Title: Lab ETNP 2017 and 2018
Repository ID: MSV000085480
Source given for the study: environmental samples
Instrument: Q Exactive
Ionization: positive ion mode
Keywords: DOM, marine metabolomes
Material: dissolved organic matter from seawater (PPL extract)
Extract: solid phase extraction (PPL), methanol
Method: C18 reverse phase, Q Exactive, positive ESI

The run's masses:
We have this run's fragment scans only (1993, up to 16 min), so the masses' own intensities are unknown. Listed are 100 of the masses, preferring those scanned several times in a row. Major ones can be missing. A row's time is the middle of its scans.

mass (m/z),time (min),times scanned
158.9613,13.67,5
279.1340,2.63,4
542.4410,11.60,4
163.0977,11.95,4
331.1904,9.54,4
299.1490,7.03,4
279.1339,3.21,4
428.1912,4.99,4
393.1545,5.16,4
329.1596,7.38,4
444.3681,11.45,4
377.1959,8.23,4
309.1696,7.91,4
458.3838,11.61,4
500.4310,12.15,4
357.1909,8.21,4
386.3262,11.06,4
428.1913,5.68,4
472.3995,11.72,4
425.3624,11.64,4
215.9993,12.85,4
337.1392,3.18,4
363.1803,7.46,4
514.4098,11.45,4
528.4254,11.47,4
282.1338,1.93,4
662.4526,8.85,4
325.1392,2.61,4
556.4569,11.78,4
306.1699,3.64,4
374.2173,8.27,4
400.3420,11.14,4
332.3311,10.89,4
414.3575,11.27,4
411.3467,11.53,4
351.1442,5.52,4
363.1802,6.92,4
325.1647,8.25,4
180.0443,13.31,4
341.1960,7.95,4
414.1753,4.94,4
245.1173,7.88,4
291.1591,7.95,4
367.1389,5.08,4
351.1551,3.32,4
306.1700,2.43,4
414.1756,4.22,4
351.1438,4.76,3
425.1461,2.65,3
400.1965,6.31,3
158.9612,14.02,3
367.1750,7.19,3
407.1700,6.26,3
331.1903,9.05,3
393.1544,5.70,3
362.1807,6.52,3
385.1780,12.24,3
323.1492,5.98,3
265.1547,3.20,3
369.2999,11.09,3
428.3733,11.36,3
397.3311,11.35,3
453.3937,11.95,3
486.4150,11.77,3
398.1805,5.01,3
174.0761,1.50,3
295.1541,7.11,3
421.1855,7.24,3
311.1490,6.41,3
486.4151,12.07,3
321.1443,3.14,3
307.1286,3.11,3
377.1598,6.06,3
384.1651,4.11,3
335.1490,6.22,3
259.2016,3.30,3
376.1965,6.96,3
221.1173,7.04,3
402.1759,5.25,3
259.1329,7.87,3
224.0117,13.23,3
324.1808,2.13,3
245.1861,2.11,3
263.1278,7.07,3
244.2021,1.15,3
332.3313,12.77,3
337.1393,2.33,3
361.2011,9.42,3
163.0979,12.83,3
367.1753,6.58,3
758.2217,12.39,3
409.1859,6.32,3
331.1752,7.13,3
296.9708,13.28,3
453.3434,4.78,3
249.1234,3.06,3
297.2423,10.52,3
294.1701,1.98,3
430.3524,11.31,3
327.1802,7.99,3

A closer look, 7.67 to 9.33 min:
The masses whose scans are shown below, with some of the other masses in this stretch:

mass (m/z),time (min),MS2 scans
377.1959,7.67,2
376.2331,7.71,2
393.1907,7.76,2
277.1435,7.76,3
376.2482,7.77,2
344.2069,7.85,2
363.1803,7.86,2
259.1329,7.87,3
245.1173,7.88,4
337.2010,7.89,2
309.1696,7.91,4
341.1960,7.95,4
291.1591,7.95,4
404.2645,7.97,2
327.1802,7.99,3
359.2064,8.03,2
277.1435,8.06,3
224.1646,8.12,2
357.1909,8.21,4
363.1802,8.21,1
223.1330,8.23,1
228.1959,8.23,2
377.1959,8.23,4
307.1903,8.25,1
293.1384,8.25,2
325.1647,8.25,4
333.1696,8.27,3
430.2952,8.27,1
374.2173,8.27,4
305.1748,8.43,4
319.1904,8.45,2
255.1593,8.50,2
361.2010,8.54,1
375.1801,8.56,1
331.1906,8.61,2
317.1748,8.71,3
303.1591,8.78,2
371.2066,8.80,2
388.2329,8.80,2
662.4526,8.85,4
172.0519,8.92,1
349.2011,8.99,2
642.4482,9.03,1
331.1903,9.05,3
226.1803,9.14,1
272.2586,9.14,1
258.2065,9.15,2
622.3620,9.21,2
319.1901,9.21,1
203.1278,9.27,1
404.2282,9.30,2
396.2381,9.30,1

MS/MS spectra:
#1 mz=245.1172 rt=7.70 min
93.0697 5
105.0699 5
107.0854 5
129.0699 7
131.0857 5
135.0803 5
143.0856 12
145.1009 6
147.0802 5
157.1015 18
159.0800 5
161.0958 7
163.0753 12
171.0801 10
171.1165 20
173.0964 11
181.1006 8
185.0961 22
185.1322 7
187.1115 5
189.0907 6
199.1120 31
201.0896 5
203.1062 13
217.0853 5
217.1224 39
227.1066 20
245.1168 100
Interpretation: Ion formula C15H17O3+; adduct and structure open. Confidence 1.00. Class: Prenol lipids.
Annotated peaks:
93.0697 = C7H9+
105.0699 = C8H9+
107.0854 = C8H11+
129.0699 = C10H9+
131.0857 = C10H11+
135.0803 = C9H11O+
143.0856 = C11H11+
145.1009 = C11H13+
147.0802 = C10H11O+ (C5H6O2 lost)
157.1015 = C12H13+ (C3H4O3 lost)
159.0800 = C11H11O+ (C4H6O2 lost)
161.0958 = C11H13O+ (C4H4O2 lost)
163.0753 = C10H11O2+ (C5H6O lost)
171.0801 = C12H11O+ (C3H6O2 lost)
171.1165 = C13H15+ (C2H2O3 lost)
173.0964 = C12H13O+ (C3H4O2 lost)
181.1006 = C14H13+ (CH2O2 + H2O lost)
185.0961 = C13H13O+ (C2H4O2 lost)
187.1115 = C13H15O+ (C2H2O2 lost)
189.0907 = C12H13O2+ (C3H4O lost)
199.1120 = C14H15O+ (CH2O2 lost)
203.1062 = C13H15O2+ (C2H2O lost)
217.0853 = C13H13O3+ (C2H4 lost)
217.1224 = C14H17O2+ (CO lost)
227.1066 = C15H15O2+ (H2O lost)
245.1168 = precursor

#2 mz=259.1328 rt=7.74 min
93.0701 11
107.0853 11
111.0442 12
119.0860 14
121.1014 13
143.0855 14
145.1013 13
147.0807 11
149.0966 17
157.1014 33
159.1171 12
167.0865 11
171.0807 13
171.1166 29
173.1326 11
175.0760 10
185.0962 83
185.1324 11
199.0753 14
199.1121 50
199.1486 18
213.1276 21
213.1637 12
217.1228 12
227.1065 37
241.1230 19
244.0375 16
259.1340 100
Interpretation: Ion formula C16H19O3+; adduct and structure open. Confidence 1.00.
Annotated peaks:
93.0701 = C7H9+
107.0853 = C8H11+
111.0442 = C6H7O2+
119.0860 = C9H11+
121.1014 = C9H13+
143.0855 = C11H11+
145.1013 = C11H13+
147.0807 = C10H11O+
149.0966 = C10H13O+
157.1014 = C12H13+
159.1171 = C12H15+
167.0865 = C13H11+ (C3H8O3 lost)
171.0807 = C12H11O+ (C4H8O2 lost)
171.1166 = C13H15+ (C3H4O3 lost)
173.1326 = C13H17+ (C3H2O3 lost)
175.0760 = C11H11O2+ (C5H8O lost)
185.0962 = C13H13O+ (C3H6O2 lost)
185.1324 = C14H17+ (C2H2O3 lost)
199.0753 = C13H11O2+ (C3H8O lost)
199.1121 = C14H15O+ (C2H4O2 lost)
213.1276 = C15H17O+ (CH2O2 lost)
217.1228 = C14H17O2+ (C2H2O lost)
227.1065 = C15H15O2+ (CH4O lost)
241.1230 = C16H17O2+ (H2O lost)
259.1340 = precursor

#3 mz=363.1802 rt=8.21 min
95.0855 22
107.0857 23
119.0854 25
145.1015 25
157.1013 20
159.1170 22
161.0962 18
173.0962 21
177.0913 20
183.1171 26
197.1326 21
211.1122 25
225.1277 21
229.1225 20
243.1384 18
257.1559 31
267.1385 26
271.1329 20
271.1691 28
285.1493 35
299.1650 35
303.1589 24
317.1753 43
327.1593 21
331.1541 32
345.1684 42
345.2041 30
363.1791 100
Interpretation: C20H27O6+; most likely C20H26O6 as [M+H]+. No structure assigned. Confidence 0.90.
Annotated peaks:
95.0855 = C7H11+
107.0857 = C8H11+
119.0854 = C9H11+
145.1015 = C11H13+
157.1013 = C12H13+
159.1170 = C12H15+
161.0962 = C11H13O+
173.0962 = C12H13O+
177.0913 = C11H13O2+
183.1171 = C14H15+
197.1326 = C15H17+
211.1122 = C15H15O+
225.1277 = C16H17O+
229.1225 = C15H17O2+
243.1384 = C16H19O2+
267.1385 = C18H19O2+
271.1329 = C17H19O3+ (C3H8O3 lost)
271.1691 = C18H23O2+ (C2H4O4 lost)
285.1493 = C18H21O3+ (C2H6O3 lost)
299.1650 = C19H23O3+ (CH2O2 + H2O lost)
303.1589 = C18H23O4+ (C2H4O2 lost)
317.1753 = C19H25O4+ (CH2O2 lost)
327.1593 = C20H23O4+ (2 H2O lost)
331.1541 = C19H23O5+ (CH4O lost)
363.1791 = precursor

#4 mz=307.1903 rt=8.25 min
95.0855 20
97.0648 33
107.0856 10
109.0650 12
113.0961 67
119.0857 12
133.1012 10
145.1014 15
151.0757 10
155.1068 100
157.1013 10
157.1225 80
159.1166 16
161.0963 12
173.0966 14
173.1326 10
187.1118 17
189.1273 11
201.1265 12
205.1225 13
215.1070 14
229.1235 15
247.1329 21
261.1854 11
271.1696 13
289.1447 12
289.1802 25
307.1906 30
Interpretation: Ion formula C18H27O4+; adduct and structure open. Confidence 1.00.
Annotated peaks:
95.0855 = C7H11+
97.0648 = C6H9O+
107.0856 = C8H11+
109.0650 = C7H9O+
113.0961 = C7H13O+
119.0857 = C9H11+
133.1012 = C10H13+
145.1014 = C11H13+
151.0757 = C9H11O2+
155.1068 = C9H15O2+
157.1013 = C12H13+
157.1225 = C9H17O2+
159.1166 = C12H15+
161.0963 = C11H13O+
173.0966 = C12H13O+
173.1326 = C13H17+
187.1118 = C13H15O+
189.1273 = C13H17O+
205.1225 = C13H17O2+
247.1329 = C15H19O3+ (C3H8O lost)
261.1854 = C17H25O2+ (CH2O2 lost)
271.1696 = C18H23O2+ (2 H2O lost)
289.1802 = C18H25O3+ (H2O lost)
307.1906 = precursor

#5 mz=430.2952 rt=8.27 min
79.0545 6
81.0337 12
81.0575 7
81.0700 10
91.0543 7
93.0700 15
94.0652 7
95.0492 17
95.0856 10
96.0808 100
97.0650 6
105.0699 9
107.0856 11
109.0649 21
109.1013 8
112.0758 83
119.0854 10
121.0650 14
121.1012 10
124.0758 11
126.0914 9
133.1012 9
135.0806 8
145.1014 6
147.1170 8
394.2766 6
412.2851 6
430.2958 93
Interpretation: Ion formula C26H40NO4+; adduct and structure open. Confidence 1.00.
Annotated peaks:
79.0545 = C6H7+
81.0337 = C5H5O+
81.0700 = C6H9+
91.0543 = C7H7+
93.0700 = C7H9+
94.0652 = C6H8N+
95.0492 = C6H7O+
95.0856 = C7H11+
96.0808 = C6H10N+
97.0650 = C6H9O+
105.0699 = C8H9+
107.0856 = C8H11+
109.0649 = C7H9O+
109.1013 = C8H13+
112.0758 = C6H10NO+
119.0854 = C9H11+
121.0650 = C8H9O+
121.1012 = C9H13+
124.0758 = C7H10NO+
126.0914 = C7H12NO+
133.1012 = C10H13+
135.0806 = C9H11O+
145.1014 = C11H13+
147.1170 = C11H15+
412.2851 = C26H38NO3+ (H2O lost)
430.2958 = precursor

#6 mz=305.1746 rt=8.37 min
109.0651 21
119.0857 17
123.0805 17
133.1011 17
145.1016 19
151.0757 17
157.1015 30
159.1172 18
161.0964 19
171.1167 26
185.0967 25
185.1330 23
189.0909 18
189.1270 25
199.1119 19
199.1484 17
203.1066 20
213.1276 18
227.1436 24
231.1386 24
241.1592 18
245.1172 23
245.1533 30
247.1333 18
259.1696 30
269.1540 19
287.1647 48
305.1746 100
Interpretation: Ion formula C18H25O4+; adduct and structure open. Confidence 1.00.
Annotated peaks:
109.0651 = C7H9O+
119.0857 = C9H11+
123.0805 = C8H11O+
133.1011 = C10H13+
145.1016 = C11H13+
151.0757 = C9H11O2+
157.1015 = C12H13+
159.1172 = C12H15+
161.0964 = C11H13O+
171.1167 = C13H15+
185.0967 = C13H13O+
185.1330 = C14H17+
189.0909 = C12H13O2+
189.1270 = C13H17O+
199.1119 = C14H15O+
199.1484 = C15H19+
203.1066 = C13H15O2+
213.1276 = C15H17O+ (C3H8O3 lost)
227.1436 = C16H19O+ (C2H6O3 lost)
231.1386 = C15H19O2+ (C3H6O2 lost)
241.1592 = C17H21O+ (CH2O2 + H2O lost)
245.1172 = C15H17O3+ (C3H8O lost)
245.1533 = C16H21O2+ (C2H4O2 lost)
247.1333 = C15H19O3+ (C3H6O lost)
259.1696 = C17H23O2+ (CH2O2 lost)
269.1540 = C18H21O2+ (2 H2O lost)
287.1647 = C18H23O3+ (H2O lost)
305.1746 = precursor

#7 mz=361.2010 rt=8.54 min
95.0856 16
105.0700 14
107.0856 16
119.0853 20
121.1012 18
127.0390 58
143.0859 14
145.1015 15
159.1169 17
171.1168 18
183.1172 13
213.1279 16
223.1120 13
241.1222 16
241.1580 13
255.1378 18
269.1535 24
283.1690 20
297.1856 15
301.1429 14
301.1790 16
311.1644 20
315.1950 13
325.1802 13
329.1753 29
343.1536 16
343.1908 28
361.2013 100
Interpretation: Ion formula C21H29O5+; adduct and structure open. Confidence 1.00.
Annotated peaks:
95.0856 = C7H11+
105.0700 = C8H9+
107.0856 = C8H11+
119.0853 = C9H11+
121.1012 = C9H13+
127.0390 = C6H7O3+
143.0859 = C11H11+
145.1015 = C11H13+
159.1169 = C12H15+
171.1168 = C13H15+
183.1172 = C14H15+
213.1279 = C15H17O+
241.1222 = C16H17O2+
241.1580 = C17H21O+
255.1378 = C17H19O2+
269.1535 = C18H21O2+ (C3H8O3 lost)
283.1690 = C19H23O2+ (C2H6O3 lost)
297.1856 = C20H25O2+ (CH2O2 + H2O lost)
301.1429 = C18H21O4+ (C3H8O lost)
301.1790 = C19H25O3+ (C2H4O2 lost)
311.1644 = C20H23O3+
315.1950 = C20H27O3+ (CH2O2 lost)
325.1802 = C21H25O3+ (2 H2O lost)
329.1753 = C20H25O4+ (CH4O lost)
343.1908 = C21H27O4+ (H2O lost)
361.2013 = precursor

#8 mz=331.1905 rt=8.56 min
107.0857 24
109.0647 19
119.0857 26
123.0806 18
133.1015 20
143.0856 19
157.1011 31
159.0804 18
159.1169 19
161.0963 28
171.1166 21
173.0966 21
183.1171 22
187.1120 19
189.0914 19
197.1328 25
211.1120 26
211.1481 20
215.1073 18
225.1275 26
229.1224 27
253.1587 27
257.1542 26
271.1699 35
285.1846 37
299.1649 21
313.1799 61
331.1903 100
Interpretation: Ion formula C20H27O4+; adduct and structure open. Confidence 0.99.
Annotated peaks:
107.0857 = C8H11+
109.0647 = C7H9O+
119.0857 = C9H11+
123.0806 = C8H11O+
133.1015 = C10H13+
143.0856 = C11H11+
157.1011 = C12H13+
159.0804 = C11H11O+
159.1169 = C12H15+
161.0963 = C11H13O+
171.1166 = C13H15+
173.0966 = C12H13O+
183.1171 = C14H15+
187.1120 = C13H15O+
189.0914 = C12H13O2+
197.1328 = C15H17+
211.1120 = C15H15O+
211.1481 = C16H19+
215.1073 = C14H15O2+
225.1275 = C16H17O+
229.1224 = C15H17O2+
253.1587 = C18H21O+ (C2H6O3 lost)
257.1542 = C17H21O2+ (C3H6O2 lost)
271.1699 = C18H23O2+ (C2H4O2 lost)
285.1846 = C19H25O2+ (CH2O2 lost)
299.1649 = C19H23O3+ (CH4O lost)
313.1799 = C20H25O3+ (H2O lost)
331.1903 = precursor

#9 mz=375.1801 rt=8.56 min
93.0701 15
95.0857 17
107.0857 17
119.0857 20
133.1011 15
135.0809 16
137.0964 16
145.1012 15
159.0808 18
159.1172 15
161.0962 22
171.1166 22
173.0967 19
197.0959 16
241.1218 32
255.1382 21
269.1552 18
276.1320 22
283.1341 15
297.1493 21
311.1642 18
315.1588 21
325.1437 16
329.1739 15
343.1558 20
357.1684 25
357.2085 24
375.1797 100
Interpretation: Ion formula C21H27O6+; adduct and structure open. Confidence 1.00.
Annotated peaks:
93.0701 = C7H9+
95.0857 = C7H11+
107.0857 = C8H11+
119.0857 = C9H11+
133.1011 = C10H13+
135.0809 = C9H11O+
137.0964 = C9H13O+
145.1012 = C11H13+
159.0808 = C11H11O+
159.1172 = C12H15+
161.0962 = C11H13O+
171.1166 = C13H15+
173.0967 = C12H13O+
197.0959 = C14H13O+
241.1218 = C16H17O2+
255.1382 = C17H19O2+
297.1493 = C19H21O3+ (C2H6O3 lost)
311.1642 = C20H23O3+ (CH2O2 + H2O lost)
315.1588 = C19H23O4+ (C2H4O2 lost)
325.1437 = C20H21O4+
329.1739 = C20H25O4+ (CH2O2 lost)
375.1797 = precursor
Structure candidates for C21H26O6 [M+H]+, most likely first:
Picrasin b, COC1=C(C)C2CC(=O)OC3CC4C(C)=CC(O)C(=O)C4(C)C(C1=O)C32C: 21%
COC1=CC(C)C2CC3OC(=O)CC4C(C)=C(OC)C(=O)C(C34)C2(C)C1=O: 4%
not listed: 75%

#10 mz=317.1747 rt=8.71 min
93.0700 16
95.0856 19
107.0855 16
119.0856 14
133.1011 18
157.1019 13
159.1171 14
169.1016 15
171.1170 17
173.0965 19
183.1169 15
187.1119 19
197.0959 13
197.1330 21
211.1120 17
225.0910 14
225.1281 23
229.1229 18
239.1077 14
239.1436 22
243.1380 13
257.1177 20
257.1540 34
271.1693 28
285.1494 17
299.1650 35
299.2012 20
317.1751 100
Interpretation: Ion formula C19H25O4+; adduct and structure open. Confidence 1.00.
Annotated peaks:
93.0700 = C7H9+
95.0856 = C7H11+
107.0855 = C8H11+
119.0856 = C9H11+
133.1011 = C10H13+
157.1019 = C12H13+
159.1171 = C12H15+
169.1016 = C13H13+
171.1170 = C13H15+
173.0965 = C12H13O+
183.1169 = C14H15+
187.1119 = C13H15O+
197.0959 = C14H13O+
197.1330 = C15H17+
211.1120 = C15H15O+
225.1281 = C16H17O+ (C3H8O3 lost)
229.1229 = C15H17O2+ (C4H8O2 lost)
239.1077 = C16H15O2+
239.1436 = C17H19O+ (C2H6O3 lost)
243.1380 = C16H19O2+ (C3H6O2 lost)
257.1177 = C16H17O3+ (C3H8O lost)
257.1540 = C17H21O2+ (C2H4O2 lost)
271.1693 = C18H23O2+ (CH2O2 lost)
285.1494 = C18H21O3+ (CH4O lost)
299.1650 = C19H23O3+ (H2O lost)
317.1751 = precursor

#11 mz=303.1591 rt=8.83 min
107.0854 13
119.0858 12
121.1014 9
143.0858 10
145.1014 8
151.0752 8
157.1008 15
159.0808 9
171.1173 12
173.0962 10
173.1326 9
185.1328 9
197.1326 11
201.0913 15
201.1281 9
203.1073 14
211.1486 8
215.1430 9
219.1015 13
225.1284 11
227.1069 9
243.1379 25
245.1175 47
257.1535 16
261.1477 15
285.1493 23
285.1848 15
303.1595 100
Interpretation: Ion formula C18H23O4+; adduct and structure open. Confidence 1.00.
Annotated peaks:
107.0854 = C8H11+
119.0858 = C9H11+
121.1014 = C9H13+
143.0858 = C11H11+
145.1014 = C11H13+
151.0752 = C9H11O2+
157.1008 = C12H13+
159.0808 = C11H11O+
171.1173 = C13H15+
173.0962 = C12H13O+
173.1326 = C13H17+
185.1328 = C14H17+
197.1326 = C15H17+
201.0913 = C13H13O2+
201.1281 = C14H17O+
203.1073 = C13H15O2+
211.1486 = C16H19+ (C2H4O4 lost)
215.1430 = C15H19O+ (C3H4O3 lost)
219.1015 = C13H15O3+ (C5H8O lost)
225.1284 = C16H17O+ (C2H6O3 lost)
227.1069 = C15H15O2+ (C3H8O2 lost)
243.1379 = C16H19O2+ (C2H4O2 lost)
245.1175 = C15H17O3+ (C3H6O lost)
257.1535 = C17H21O2+ (CH2O2 lost)
261.1477 = C16H21O3+ (C2H2O lost)
285.1493 = C18H21O3+ (H2O lost)
303.1595 = precursor

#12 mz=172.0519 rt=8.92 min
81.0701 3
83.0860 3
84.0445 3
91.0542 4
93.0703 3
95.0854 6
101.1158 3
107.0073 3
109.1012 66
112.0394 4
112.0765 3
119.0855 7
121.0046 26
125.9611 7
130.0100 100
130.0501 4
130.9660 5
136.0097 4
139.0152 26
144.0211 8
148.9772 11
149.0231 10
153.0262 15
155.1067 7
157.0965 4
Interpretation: By mass alone: 95.0854 C7H11+.

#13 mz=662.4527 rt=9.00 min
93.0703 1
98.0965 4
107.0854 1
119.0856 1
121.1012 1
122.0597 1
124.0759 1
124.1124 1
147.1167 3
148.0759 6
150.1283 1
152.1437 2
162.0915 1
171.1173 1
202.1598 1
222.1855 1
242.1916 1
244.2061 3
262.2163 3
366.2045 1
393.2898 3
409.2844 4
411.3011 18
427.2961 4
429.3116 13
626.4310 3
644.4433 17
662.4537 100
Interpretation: Best ion formula, uncertain: C40H60N3O5+. Confidence 0.81.
Annotated peaks:
93.0703 = C7H9+
98.0965 = C6H12N+
107.0854 = C8H11+
119.0856 = C9H11+
121.1012 = C9H13+
122.0597 = C7H8NO+
124.0759 = C7H10NO+
124.1124 = C8H14N+
147.1167 = C11H15+
148.0759 = C9H10NO+
150.1283 = C10H16N+
152.1437 = C10H18N+
162.0915 = C10H12NO+
171.1173 = C13H15+
202.1598 = C14H20N+
222.1855 = C14H24NO+
244.2061 = C17H26N+
262.2163 = C17H28NO+
393.2898 = C26H37N2O+
409.2844 = C26H37N2O2+
411.3011 = C26H39N2O2+
427.2961 = C26H39N2O3+
429.3116 = C26H41N2O3+
626.4310 = C40H56N3O3+ (2 H2O lost)
644.4433 = C40H58N3O4+ (H2O lost)
662.4537 = precursor

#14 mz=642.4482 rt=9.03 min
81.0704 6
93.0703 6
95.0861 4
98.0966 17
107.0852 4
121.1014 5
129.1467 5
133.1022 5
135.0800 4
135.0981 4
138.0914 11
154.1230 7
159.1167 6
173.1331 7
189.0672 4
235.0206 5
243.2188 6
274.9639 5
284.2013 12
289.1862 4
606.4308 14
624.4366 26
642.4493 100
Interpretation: C37H60N3O6+; most likely C37H59N3O6 as [M+H]+. No structure assigned. This scan alone may not settle the call. Confidence 0.79.
Annotated peaks:
81.0704 = C6H9+
93.0703 = C7H9+
95.0861 = C7H11+
98.0966 = C6H12N+
107.0852 = C8H11+
121.1014 = C9H13+
135.0800 = C9H11O+
138.0914 = C8H12NO+
154.1230 = C9H16NO+
159.1167 = C12H15+
173.1331 = C13H17+
284.2013 = C19H26NO+
624.4366 = C37H58N3O5+ (H2O lost)
642.4493 = precursor

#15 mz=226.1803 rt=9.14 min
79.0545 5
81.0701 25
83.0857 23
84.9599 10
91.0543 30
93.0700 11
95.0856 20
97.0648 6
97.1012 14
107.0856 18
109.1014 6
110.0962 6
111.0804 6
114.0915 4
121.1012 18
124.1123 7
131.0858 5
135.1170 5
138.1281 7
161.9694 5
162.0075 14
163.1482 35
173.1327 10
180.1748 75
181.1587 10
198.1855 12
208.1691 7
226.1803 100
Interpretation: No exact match. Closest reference: Brassylic acid, O=C(O)CCCCCCCCCCCC(=O)O ([M+H-H2O]+ 227.1642), shifted by -0.9840 (+HN -O). That gives C13H24NO2+. The scaffold is a hypothesis.
Annotated peaks:
79.0545 = C6H7+
81.0701 = C6H9+
83.0857 = C6H11+
91.0543 = C7H7+
93.0700 = C7H9+
95.0856 = C7H11+
97.0648 = C6H9O+
97.1012 = C7H13+
107.0856 = C8H11+
109.1014 = C8H13+
110.0962 = C7H12N+
111.0804 = C7H11O+
114.0915 = C6H12NO+
121.1012 = C9H13+
124.1123 = C8H14N+
131.0858 = C10H11+
135.1170 = C10H15+ (C3H9NO2 lost)
138.1281 = C9H16N+ (C4H8O2 lost)
163.1482 = C12H19+ (CH5NO2 lost)
173.1327 = C13H17+ (2 H2O + NH3 lost)
180.1748 = C12H22N+ (CH2O2 lost)
181.1587 = C12H21O+ (CH3NO lost)
208.1691 = C13H22NO+ (H2O lost)
226.1803 = precursor

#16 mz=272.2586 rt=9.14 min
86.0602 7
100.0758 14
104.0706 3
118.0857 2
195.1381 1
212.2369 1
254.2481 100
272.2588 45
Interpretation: C16H34NO2+; most likely C16H33NO2 as [M+H]+. No structure assigned. Confidence 0.81.
Annotated peaks:
86.0602 = C4H8NO+
100.0758 = C5H10NO+
254.2481 = C16H32NO+ (H2O lost)
272.2588 = precursor
Structure candidates for C16H33NO2 [M+H]+, most likely first:
CCCCCCCCCCCCN1CCOC(O)C1 (in silico): 11%
not listed: 89%

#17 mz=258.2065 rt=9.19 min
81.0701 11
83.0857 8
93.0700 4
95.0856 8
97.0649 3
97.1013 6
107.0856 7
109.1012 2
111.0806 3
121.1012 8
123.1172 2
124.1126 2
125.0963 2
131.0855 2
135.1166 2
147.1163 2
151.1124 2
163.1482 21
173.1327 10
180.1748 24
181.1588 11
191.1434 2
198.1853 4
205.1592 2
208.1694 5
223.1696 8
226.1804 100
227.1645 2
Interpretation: Ion formula C14H28NO3+; adduct and structure open. Confidence 1.00.
Annotated peaks:
81.0701 = C6H9+
83.0857 = C6H11+
93.0700 = C7H9+
95.0856 = C7H11+
97.1013 = C7H13+
107.0856 = C8H11+
121.1012 = C9H13+
163.1482 = C12H19+
173.1327 = C13H17+
180.1748 = C12H22N+ (C2H6O3 lost)
181.1588 = C12H21O+ (C2H7NO2 lost)
208.1694 = C13H22NO+
223.1696 = C14H23O2+ (H2O + NH3 lost)
226.1804 = C13H24NO2+ (CH4O lost)

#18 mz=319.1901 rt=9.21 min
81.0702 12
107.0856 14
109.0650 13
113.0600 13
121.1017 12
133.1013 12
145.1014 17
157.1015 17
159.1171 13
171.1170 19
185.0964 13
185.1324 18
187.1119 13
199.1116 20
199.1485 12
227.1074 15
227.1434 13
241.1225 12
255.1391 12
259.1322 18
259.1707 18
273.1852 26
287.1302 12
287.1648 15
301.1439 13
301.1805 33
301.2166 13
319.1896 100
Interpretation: Ion formula C19H27O4+; adduct and structure open. Confidence 1.00.
Annotated peaks:
81.0702 = C6H9+
107.0856 = C8H11+
109.0650 = C7H9O+
113.0600 = C6H9O2+
121.1017 = C9H13+
133.1013 = C10H13+
145.1014 = C11H13+
157.1015 = C12H13+
159.1171 = C12H15+
171.1170 = C13H15+
185.0964 = C13H13O+
185.1324 = C14H17+
187.1119 = C13H15O+
199.1116 = C14H15O+
199.1485 = C15H19+
227.1434 = C16H19O+ (C3H8O3 lost)
241.1225 = C16H17O2+
255.1391 = C17H19O2+
259.1322 = C16H19O3+ (C3H8O lost)
273.1852 = C18H25O2+ (CH2O2 lost)
287.1648 = C18H23O3+ (CH4O lost)
301.1805 = C19H25O3+ (H2O lost)
319.1896 = precursor

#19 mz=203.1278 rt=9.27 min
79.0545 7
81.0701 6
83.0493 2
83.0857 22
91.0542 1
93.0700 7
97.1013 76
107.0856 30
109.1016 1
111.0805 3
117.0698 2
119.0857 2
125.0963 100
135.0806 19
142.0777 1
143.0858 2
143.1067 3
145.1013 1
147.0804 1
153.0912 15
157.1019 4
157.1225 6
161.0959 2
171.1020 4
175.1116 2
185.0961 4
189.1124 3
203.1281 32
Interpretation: Ion formula C10H19O4+; adduct and structure open. May be an in-source fragment. Confidence 1.00.
Annotated peaks:
79.0545 = C6H7+
81.0701 = C6H9+
83.0857 = C6H11+
93.0700 = C7H9+
97.1013 = C7H13+
107.0856 = C8H11+
125.0963 = C8H13O+ (C2H6O3 lost)
135.0806 = C9H11O+
153.0912 = C9H13O2+
157.1225 = C9H17O2+ (CH2O2 lost)
171.1020 = C9H15O3+ (CH4O lost)
203.1281 = precursor

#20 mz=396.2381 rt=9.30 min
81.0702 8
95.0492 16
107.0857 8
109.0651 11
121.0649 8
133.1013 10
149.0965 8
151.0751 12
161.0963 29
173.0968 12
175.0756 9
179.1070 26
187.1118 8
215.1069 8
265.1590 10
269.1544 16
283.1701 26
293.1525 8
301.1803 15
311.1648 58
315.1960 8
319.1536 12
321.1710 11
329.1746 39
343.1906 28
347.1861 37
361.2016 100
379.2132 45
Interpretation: C21H34NO6+; most likely C21H30O6 as [M+NH4]+. No structure assigned. Confidence 0.99.
Annotated peaks:
81.0702 = C6H9+
95.0492 = C6H7O+
107.0857 = C8H11+
109.0651 = C7H9O+
121.0649 = C8H9O+
133.1013 = C10H13+
149.0965 = C10H13O+
151.0751 = C9H11O2+
161.0963 = C11H13O+
173.0968 = C12H13O+
175.0756 = C11H11O2+
179.1070 = C11H15O2+
187.1118 = C13H15O+
215.1069 = C14H15O2+
265.1590 = C19H21O+
269.1544 = C18H21O2+
283.1701 = C19H23O2+
301.1803 = C19H25O3+
311.1648 = C20H23O3+
315.1960 = C20H27O3+
319.1536 = C18H23O5+
329.1746 = C20H25O4+
343.1906 = C21H27O4+ (2 H2O + NH3 lost)
347.1861 = C20H27O5+
361.2016 = C21H29O5+ (H2O + NH3 lost)

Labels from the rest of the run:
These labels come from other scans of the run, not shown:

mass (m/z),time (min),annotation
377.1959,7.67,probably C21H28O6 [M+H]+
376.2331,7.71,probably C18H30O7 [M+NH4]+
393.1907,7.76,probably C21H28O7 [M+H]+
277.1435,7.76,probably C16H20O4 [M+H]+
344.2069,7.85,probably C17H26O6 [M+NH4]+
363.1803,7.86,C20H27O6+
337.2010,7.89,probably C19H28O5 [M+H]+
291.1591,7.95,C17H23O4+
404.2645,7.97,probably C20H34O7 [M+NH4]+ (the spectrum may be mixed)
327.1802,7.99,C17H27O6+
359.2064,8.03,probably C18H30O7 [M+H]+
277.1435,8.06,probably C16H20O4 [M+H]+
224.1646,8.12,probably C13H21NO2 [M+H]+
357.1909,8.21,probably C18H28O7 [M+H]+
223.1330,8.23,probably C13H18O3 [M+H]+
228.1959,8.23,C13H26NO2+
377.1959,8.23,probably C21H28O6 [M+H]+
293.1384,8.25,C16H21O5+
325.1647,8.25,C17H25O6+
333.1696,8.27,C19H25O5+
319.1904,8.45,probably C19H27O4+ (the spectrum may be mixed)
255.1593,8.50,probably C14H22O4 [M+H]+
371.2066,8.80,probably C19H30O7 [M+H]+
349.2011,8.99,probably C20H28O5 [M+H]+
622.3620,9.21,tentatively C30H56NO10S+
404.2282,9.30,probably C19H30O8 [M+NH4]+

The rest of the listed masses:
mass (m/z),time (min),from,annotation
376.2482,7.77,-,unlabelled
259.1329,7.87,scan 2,C16H19O3+
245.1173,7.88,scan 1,C15H17O3+
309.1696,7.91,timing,probably [M+H-H2O]+ of the molecule that gives 344.2069 (C17H26O6)
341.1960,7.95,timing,probably [M+H-H2O]+ of the molecule that gives 359.2064 (C18H30O7)
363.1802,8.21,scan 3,probably C20H26O6 [M+H]+
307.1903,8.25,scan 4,C18H27O4+
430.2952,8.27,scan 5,C26H40NO4+
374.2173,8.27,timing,probably [M+NH4]+ of the molecule that gives 357.1909 (C18H28O7)
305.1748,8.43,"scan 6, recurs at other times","C18H25O4+ (perhaps background, or a peak's tail)"
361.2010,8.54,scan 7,C21H29O5+
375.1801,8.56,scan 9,C21H27O6+
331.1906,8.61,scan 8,C20H27O4+
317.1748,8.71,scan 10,C19H25O4+
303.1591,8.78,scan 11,C18H23O4+
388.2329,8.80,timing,probably [M+NH4]+ of the molecule that gives 371.2066 (C19H30O7)
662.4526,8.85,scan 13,tentatively C40H60N3O5+
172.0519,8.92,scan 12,unlabelled
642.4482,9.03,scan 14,probably C37H59N3O6 [M+H]+
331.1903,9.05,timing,probably [M+H-H2O]+ of the molecule that gives 349.2011 (C20H28O5)
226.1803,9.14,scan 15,C13H24NO2+
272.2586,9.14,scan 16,probably C16H33NO2 [M+H]+
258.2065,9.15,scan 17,C14H28NO3+
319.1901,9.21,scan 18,C19H27O4+
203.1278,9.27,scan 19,C10H19O4+
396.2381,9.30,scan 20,probably C21H30O6 [M+NH4]+

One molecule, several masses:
- At 7.85 min, 2 masses probably come from one molecule, C17H26O6: 344.2069 [M+NH4]+ and 309.1696 [M+H-H2O]+.
- At 8.03 min, 2 masses probably come from one molecule, C18H30O7: 359.2064 [M+H]+ and 341.1960 [M+H-H2O]+.
- At 8.21 min, 2 masses probably come from one molecule, C18H28O7: 357.1909 [M+H]+ and 374.2173 [M+NH4]+.
- At 8.80 min, 2 masses probably come from one molecule, C19H30O7: 371.2066 [M+H]+ and 388.2329 [M+NH4]+.
- At 8.99 min, 2 masses probably come from one molecule, C20H28O5: 349.2011 [M+H]+ and 331.1903 [M+H-H2O]+.